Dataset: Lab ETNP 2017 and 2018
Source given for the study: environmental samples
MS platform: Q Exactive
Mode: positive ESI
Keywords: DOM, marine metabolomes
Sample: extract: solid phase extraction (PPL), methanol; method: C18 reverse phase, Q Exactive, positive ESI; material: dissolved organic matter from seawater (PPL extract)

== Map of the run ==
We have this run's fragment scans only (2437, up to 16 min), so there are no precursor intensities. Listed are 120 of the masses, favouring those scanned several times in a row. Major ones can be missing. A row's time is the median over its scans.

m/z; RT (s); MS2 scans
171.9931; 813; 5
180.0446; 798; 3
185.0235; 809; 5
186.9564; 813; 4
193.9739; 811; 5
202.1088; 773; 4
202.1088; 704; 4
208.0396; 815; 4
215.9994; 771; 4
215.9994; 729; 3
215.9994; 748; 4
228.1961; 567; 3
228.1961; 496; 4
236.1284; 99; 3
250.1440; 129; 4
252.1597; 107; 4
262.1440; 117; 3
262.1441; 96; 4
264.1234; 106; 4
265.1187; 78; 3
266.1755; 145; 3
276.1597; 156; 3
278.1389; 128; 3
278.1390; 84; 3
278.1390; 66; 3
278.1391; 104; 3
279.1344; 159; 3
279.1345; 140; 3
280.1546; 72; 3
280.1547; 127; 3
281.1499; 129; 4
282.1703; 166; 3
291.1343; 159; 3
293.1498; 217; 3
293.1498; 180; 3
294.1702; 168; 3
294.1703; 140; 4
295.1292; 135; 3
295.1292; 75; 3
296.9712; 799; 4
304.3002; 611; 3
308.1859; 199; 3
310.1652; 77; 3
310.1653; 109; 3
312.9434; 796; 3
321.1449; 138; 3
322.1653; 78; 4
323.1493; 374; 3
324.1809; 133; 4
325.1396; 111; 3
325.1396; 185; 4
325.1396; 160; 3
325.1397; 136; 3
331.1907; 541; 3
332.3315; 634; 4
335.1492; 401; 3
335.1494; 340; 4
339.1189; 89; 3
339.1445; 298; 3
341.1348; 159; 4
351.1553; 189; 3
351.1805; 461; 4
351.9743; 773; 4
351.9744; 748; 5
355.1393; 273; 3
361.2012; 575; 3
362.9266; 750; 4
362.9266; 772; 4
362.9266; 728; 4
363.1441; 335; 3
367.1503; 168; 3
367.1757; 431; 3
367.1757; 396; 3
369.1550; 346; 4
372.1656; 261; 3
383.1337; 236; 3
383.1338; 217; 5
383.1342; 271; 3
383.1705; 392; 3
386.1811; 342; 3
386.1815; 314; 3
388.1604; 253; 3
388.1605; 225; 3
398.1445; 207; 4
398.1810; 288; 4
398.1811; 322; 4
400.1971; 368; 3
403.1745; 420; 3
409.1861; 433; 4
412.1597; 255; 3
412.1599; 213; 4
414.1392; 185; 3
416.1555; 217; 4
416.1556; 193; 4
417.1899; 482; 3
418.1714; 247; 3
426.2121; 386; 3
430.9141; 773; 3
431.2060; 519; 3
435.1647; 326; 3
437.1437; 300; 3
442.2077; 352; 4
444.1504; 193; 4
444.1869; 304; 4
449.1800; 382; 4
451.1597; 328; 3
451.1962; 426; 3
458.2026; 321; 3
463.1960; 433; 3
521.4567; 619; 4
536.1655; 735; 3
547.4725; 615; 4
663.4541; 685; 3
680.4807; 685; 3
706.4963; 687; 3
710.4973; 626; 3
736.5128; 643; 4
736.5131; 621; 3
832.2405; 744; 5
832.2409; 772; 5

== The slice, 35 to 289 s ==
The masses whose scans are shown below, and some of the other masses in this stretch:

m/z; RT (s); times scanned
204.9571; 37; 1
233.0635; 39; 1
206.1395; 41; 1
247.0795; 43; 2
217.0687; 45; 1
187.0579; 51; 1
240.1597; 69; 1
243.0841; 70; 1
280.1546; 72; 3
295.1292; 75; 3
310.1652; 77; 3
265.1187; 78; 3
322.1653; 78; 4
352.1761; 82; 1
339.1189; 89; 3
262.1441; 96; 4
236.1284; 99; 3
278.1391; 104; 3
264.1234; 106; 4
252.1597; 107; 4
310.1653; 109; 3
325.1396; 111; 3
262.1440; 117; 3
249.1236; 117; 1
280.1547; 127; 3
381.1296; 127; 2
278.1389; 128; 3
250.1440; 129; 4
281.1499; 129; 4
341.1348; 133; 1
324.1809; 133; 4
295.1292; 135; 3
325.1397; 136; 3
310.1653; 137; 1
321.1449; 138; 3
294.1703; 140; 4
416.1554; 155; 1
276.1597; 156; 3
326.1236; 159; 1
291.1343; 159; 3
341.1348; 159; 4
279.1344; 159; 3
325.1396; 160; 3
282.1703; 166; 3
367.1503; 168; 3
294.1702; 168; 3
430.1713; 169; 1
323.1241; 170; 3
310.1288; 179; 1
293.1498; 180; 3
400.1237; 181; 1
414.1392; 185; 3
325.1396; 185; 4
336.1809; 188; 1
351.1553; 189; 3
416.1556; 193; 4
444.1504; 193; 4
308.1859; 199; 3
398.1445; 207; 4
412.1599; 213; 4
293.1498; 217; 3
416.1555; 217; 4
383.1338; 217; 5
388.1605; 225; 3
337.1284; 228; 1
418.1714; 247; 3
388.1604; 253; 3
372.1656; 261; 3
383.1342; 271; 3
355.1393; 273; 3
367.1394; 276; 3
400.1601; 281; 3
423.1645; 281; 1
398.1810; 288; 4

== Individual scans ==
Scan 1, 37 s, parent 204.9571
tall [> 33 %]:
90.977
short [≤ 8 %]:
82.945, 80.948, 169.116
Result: Likely inorganic or metal-containing ion.

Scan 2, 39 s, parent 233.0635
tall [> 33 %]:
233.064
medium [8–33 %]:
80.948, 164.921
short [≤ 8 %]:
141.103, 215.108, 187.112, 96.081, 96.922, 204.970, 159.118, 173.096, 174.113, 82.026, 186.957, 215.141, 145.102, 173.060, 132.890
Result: Tentative composition C7H14NaO7+. A better scan would help confirm this.

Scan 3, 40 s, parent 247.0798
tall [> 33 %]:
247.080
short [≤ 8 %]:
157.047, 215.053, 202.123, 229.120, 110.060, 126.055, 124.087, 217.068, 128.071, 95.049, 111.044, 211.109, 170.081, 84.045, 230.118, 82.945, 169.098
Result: Mass differences fit CH2O to 217.068, CH4O to 215.053. By mass alone: 170.081 C8H12NO3+, 128.071 C6H10NO2+, 126.055 C6H8NO2+, 124.087 C6H10N3+, 111.044 C6H7O2+, 110.060 C6H8NO+, 95.049 C6H7O+, 84.045 C4H6NO+. Often a marker: 84.045 (glutamate or glutamine fragment); isomers are possible.

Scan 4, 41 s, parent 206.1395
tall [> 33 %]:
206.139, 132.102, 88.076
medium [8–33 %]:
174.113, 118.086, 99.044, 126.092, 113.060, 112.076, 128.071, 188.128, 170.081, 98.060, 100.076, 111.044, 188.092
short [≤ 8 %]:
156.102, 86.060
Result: Likely formula C9H19NO4 ([M+H]+, ion C9H20NO4+).
Peak assignments: 86.060 C4H8NO+; 88.076 C4H10NO+; 98.060 C5H8NO+; 99.044 C5H7O2+; 100.076 C5H10NO+; 111.044 C6H7O2+; 112.076 C6H10NO+; 113.060 C6H9O2+; 118.086 C5H12NO2+; 126.092 C7H12NO+; 128.071 C6H10NO2+; 132.102 C6H14NO2+; 156.102 C8H14NO2+; 174.113 C8H16NO3+; 188.128 C9H18NO3+; 206.139 C9H20NO4+ (precursor)

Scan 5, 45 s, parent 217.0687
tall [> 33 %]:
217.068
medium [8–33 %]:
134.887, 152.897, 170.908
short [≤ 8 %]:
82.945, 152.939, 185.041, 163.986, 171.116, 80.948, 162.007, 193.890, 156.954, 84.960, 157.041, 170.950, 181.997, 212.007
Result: Likely inorganic or metal-containing ion. A better scan would help confirm this.

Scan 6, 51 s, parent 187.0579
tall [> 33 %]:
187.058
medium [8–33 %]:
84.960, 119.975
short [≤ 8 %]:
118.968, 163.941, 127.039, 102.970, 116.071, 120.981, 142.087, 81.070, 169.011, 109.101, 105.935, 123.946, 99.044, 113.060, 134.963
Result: Tentative composition C6H12NaO5+. A better scan would help confirm this.

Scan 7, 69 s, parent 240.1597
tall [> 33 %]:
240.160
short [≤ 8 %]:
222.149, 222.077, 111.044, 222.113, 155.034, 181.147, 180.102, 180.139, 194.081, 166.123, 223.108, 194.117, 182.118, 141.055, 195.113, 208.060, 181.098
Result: [M+H]+ of C13H21NO3; best candidate, uncertain: isoetharine, CCC(NC(C)C)C(O)c1ccc(O)c(O)c1. Likely class: Phenols.
Peak assignments: 111.044 C6H7O2+; 141.055 C7H9O3+; 166.123 C10H16NO+; 180.102 C10H14NO2+; 180.139 C11H18NO+; 182.118 C10H16NO2+; 222.149 C13H20NO2+; 240.160 C13H22NO3+ (precursor)
Chance of each structure for C13H21NO3 [M+H]+: 0.62 isoetharine, CCC(NC(C)C)C(O)c1ccc(O)c(O)c1; 0.38 other

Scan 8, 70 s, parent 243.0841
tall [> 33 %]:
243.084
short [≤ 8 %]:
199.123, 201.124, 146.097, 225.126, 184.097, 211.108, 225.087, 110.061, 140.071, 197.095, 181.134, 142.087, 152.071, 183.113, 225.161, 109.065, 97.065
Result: Tentative composition C9H16NaO6+. Another ion of the same compound would help confirm this.

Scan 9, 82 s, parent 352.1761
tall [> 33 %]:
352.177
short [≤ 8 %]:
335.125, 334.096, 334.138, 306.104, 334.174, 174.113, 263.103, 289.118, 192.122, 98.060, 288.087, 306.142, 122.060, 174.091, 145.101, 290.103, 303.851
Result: Tentative composition C18H26NO6+. Another ion of the same compound would help confirm this.

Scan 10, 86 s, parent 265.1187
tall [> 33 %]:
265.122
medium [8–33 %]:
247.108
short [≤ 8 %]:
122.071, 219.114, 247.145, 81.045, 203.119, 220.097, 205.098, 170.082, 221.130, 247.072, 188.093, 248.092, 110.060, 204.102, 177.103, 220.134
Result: Mass differences fit H2O to 247.108, CH3NO to 220.097, CH2O2 to 219.114, C2H4O2 to 205.098. Tentative formulas, best first: C13H17N2O4+, score 0.93. Top candidate: [M+H]+ of C13H16N2O4. Assuming C13H17N2O4+: fragments: 248.092 C13H14NO4+, 247.108 C13H15N2O3+, 220.097 C12H14NO3+, 205.098 C11H13N2O2+, 204.102 C12H14NO2+, 203.119 C12H15N2O+, 188.093 C8H14NO4+, 177.103 C10H13N2O+, 170.082 C8H12NO3+, 110.060 C6H8NO+, 81.045 C4H5N2+.

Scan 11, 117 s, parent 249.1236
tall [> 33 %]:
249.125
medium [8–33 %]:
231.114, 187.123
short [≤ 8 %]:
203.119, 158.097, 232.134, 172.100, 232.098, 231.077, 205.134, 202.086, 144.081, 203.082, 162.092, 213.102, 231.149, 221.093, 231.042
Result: Likely formula C13H16N2O3 ([M+H]+, ion C13H17N2O3+).
Peak assignments: 144.081 C10H10N+; 158.097 C11H12N+; 162.092 C10H12NO+; 172.100 C11H12N2+•; 187.123 C12H15N2+; 202.086 C12H12NO2+; 203.082 C11H11N2O2+; 205.134 C12H17N2O+; 213.102 C13H13N2O+; 221.093 C11H13N2O3+; 231.114 C13H15N2O2+; 232.098 C13H14NO3+; 249.125 C13H17N2O3+ (precursor)

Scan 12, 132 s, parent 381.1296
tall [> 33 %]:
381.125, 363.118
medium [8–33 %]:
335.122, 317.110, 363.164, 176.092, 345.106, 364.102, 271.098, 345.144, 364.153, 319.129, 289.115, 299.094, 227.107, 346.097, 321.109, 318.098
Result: Mass differences fit NH3 to 364.102, H2O to 363.118, C2H4O2 to 321.109.

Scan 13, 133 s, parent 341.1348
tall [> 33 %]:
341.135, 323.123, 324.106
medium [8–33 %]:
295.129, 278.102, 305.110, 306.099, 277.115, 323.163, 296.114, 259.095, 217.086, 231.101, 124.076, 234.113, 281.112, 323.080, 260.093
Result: The ion is C15H21N2O7+.
Peak assignments: 124.076 C7H10NO+; 217.086 C13H13O3+; 234.113 C13H16NO3+; 260.093 C14H14NO4+; 278.102 C14H16NO5+; 295.129 C14H19N2O5+; 296.114 C14H18NO6+; 341.135 C15H21N2O7+ (precursor)

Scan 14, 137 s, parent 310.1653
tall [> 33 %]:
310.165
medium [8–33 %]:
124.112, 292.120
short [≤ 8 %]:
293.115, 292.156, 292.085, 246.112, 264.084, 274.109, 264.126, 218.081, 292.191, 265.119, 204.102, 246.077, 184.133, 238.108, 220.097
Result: Tentative composition C16H24NO5+.

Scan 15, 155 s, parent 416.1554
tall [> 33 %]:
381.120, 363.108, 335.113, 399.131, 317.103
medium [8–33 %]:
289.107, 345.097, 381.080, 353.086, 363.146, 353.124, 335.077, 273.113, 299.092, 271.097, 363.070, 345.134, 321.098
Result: Likely formula C18H22O10 ([M+NH4]+, ion C18H26NO10+).
Peak assignments: 271.097 C16H15O4+; 273.113 C16H17O4+; 289.107 C16H17O5+; 299.092 C17H15O5+; 317.103 C17H17O6+; 321.098 C16H17O7+; 335.077 C16H15O8+; 335.113 C17H19O7+; 345.097 C18H17O7+; 353.124 C17H21O8+; 363.108 C18H19O8+

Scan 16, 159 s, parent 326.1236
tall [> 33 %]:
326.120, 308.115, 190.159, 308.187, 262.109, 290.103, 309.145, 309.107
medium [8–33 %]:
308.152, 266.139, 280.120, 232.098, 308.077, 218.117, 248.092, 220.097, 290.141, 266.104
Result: Likely formula C15H19NO7 ([M+H]+, ion C15H20NO7+).
Peak assignments: 218.117 C13H16NO2+; 220.097 C12H14NO3+; 232.098 C13H14NO3+; 248.092 C13H14NO4+; 262.109 C14H16NO4+; 290.103 C15H16NO5+; 326.120 C15H20NO7+ (precursor)

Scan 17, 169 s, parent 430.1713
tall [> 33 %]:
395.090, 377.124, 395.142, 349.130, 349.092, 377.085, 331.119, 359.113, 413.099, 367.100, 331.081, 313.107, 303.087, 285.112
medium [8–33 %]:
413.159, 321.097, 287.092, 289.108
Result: Likely formula C19H24O10 ([M+NH4]+, ion C19H28NO10+).
Peak assignments: 285.112 C17H17O4+; 287.092 C16H15O5+; 289.108 C16H17O5+; 303.087 C16H15O6+; 313.107 C18H17O5+; 321.097 C16H17O7+; 331.081 C17H15O7+; 331.119 C18H19O6+; 349.092 C17H17O8+; 349.130 C18H21O7+; 359.113 C19H19O7+; 377.124 C19H21O8+

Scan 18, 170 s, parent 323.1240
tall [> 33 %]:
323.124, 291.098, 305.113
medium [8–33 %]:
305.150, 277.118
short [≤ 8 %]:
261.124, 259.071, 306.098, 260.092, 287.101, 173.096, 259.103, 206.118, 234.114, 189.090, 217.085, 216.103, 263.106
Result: Tentative composition C15H19N2O6+.
Peak assignments: 173.096 C12H13O+; 206.118 C12H16NO2+; 216.103 C13H14NO2+; 234.114 C13H16NO3+; 259.071 C13H11N2O4+; 260.092 C14H14NO4+; 261.124 C14H17N2O3+; 277.118 C14H17N2O4+; 291.098 C14H15N2O5+; 305.113 C15H17N2O5+; 306.098 C15H16NO6+; 323.124 C15H19N2O6+ (precursor)

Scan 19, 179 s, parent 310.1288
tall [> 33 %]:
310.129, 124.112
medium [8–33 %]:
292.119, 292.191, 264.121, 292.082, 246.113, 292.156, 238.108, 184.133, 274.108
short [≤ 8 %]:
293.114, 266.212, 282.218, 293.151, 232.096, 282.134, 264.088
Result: Tentative composition C15H20NO6+.
Peak assignments: 124.112 C8H14N+; 232.096 C13H14NO3+; 238.108 C12H16NO4+; 246.113 C14H16NO3+; 264.088 C13H14NO5+; 274.108 C15H16NO4+; 282.134 C14H20NO5+; 292.119 C15H18NO5+; 310.129 C15H20NO6+ (precursor)

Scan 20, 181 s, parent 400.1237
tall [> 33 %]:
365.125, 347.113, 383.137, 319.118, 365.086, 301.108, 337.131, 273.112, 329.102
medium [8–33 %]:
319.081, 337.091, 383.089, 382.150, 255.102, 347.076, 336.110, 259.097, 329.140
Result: Tentative composition C17H22NO10+.

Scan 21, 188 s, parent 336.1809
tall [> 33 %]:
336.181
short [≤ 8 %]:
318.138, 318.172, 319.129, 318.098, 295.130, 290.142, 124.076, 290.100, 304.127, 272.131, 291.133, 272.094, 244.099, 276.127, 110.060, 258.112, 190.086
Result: Tentative composition C18H26NO5+. A better scan would help confirm this.

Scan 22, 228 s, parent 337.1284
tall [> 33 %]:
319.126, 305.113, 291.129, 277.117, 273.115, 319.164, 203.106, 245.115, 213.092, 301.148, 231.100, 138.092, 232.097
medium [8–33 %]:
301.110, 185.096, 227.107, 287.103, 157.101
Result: By mass alone: 157.101 C12H13+, 138.092 C8H12NO+.

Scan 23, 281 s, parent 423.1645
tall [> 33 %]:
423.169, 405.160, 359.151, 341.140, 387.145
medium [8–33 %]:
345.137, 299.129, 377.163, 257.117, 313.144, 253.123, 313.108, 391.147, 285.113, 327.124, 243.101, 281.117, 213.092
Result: Likely formula C21H26O9 ([M+H]+, ion C21H27O9+). Likely class: Prenol lipids.
Peak assignments: 213.092 C14H13O2+; 243.101 C15H15O3+; 253.123 C17H17O2+; 257.117 C16H17O3+; 281.117 C18H17O3+; 285.113 C17H17O4+; 299.129 C18H19O4+; 313.108 C18H17O5+; 313.144 C19H21O4+; 341.140 C20H21O5+; 387.145 C21H23O7+; 423.169 C21H27O9+ (precursor)

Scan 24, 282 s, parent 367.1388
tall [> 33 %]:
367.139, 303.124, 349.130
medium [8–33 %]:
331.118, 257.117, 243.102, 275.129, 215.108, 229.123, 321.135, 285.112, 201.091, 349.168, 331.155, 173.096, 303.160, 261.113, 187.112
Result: Likely formula C18H22O8 ([M+H]+, ion C18H23O8+).
Peak assignments: 173.096 C12H13O+; 187.112 C13H15O+; 201.091 C13H13O2+; 215.108 C14H15O2+; 229.123 C15H17O2+; 243.102 C15H15O3+; 257.117 C16H17O3+; 261.113 C15H17O4+; 275.129 C16H19O4+; 285.112 C17H17O4+; 303.124 C17H19O5+; 331.118 C18H19O6+; 367.139 C18H23O8+ (precursor)

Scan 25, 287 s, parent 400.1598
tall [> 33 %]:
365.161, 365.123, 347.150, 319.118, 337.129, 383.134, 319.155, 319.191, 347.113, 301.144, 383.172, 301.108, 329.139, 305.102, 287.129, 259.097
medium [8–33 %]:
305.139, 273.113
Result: Likely formula C18H22O9 ([M+NH4]+, ion C18H26NO9+).
Peak assignments: 259.097 C15H15O4+; 273.113 C16H17O4+; 287.129 C17H19O4+; 301.108 C17H17O5+; 305.102 C16H17O6+; 305.139 C17H21O5+; 319.118 C17H19O6+; 337.129 C17H21O7+; 347.113 C18H19O7+; 365.123 C18H21O8+; 383.134 C18H23O9+

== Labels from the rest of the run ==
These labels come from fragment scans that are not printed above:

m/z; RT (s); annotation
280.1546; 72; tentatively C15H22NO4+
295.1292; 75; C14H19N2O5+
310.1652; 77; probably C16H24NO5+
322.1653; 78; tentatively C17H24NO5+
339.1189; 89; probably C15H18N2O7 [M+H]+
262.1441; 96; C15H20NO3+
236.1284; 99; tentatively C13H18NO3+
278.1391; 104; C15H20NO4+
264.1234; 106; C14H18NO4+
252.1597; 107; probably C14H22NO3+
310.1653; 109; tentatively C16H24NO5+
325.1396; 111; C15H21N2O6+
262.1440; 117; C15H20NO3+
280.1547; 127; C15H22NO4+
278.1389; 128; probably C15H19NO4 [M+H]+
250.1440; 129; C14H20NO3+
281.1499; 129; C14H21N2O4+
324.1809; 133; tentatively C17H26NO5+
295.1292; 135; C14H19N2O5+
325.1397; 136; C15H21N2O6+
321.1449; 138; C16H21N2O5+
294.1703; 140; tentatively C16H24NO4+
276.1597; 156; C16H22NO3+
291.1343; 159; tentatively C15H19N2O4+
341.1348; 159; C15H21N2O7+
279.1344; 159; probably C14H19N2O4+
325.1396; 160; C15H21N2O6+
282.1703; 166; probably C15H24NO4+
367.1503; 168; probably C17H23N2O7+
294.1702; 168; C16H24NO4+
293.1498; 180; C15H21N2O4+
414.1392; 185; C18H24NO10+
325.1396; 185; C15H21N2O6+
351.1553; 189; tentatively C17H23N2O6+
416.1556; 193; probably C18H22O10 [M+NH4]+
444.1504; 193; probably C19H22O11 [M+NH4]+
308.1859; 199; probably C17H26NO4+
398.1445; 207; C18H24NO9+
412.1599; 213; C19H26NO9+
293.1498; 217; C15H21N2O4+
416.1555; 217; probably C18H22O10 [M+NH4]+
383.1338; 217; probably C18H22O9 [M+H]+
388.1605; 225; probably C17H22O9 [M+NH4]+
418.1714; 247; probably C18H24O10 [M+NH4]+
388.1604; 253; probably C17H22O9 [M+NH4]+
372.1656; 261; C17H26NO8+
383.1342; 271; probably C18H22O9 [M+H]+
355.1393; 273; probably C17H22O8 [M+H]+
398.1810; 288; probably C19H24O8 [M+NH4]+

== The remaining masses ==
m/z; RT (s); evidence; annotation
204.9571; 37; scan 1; probably an inorganic or metal-containing ion
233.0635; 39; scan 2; tentatively C7H14NaO7+
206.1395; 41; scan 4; probably C9H19NO4 [M+H]+
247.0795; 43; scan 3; unknown
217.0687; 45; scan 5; probably an inorganic or metal-containing ion
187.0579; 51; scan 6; tentatively C6H12NaO5+
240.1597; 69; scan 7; tentatively isoetharine, C13H21NO3 [M+H]+
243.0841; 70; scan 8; tentatively C9H16NaO6+
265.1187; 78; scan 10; unknown
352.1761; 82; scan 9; tentatively C18H26NO6+
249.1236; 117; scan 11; probably C13H16N2O3 [M+H]+
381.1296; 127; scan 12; unknown
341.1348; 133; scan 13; C15H21N2O7+
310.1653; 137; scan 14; tentatively C16H24NO5+
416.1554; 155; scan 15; probably C18H22O10 [M+NH4]+
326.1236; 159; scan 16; probably C15H19NO7 [M+H]+
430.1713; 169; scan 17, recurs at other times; probably C19H24O10 [M+NH4]+ (perhaps background, or a peak's tail)
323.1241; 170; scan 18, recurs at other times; tentatively C15H19N2O6+ (perhaps background, or a peak's tail)
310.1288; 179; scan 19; tentatively C15H20NO6+
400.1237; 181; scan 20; tentatively C17H22NO10+
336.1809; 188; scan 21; tentatively C18H26NO5+
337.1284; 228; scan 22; unknown
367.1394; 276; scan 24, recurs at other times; probably C18H22O8 [M+H]+ (perhaps background, or a peak's tail)
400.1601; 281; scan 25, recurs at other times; probably C18H22O9 [M+NH4]+ (perhaps background, or a peak's tail)
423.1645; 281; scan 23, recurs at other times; probably C21H26O9 [M+H]+ (perhaps background, or a peak's tail)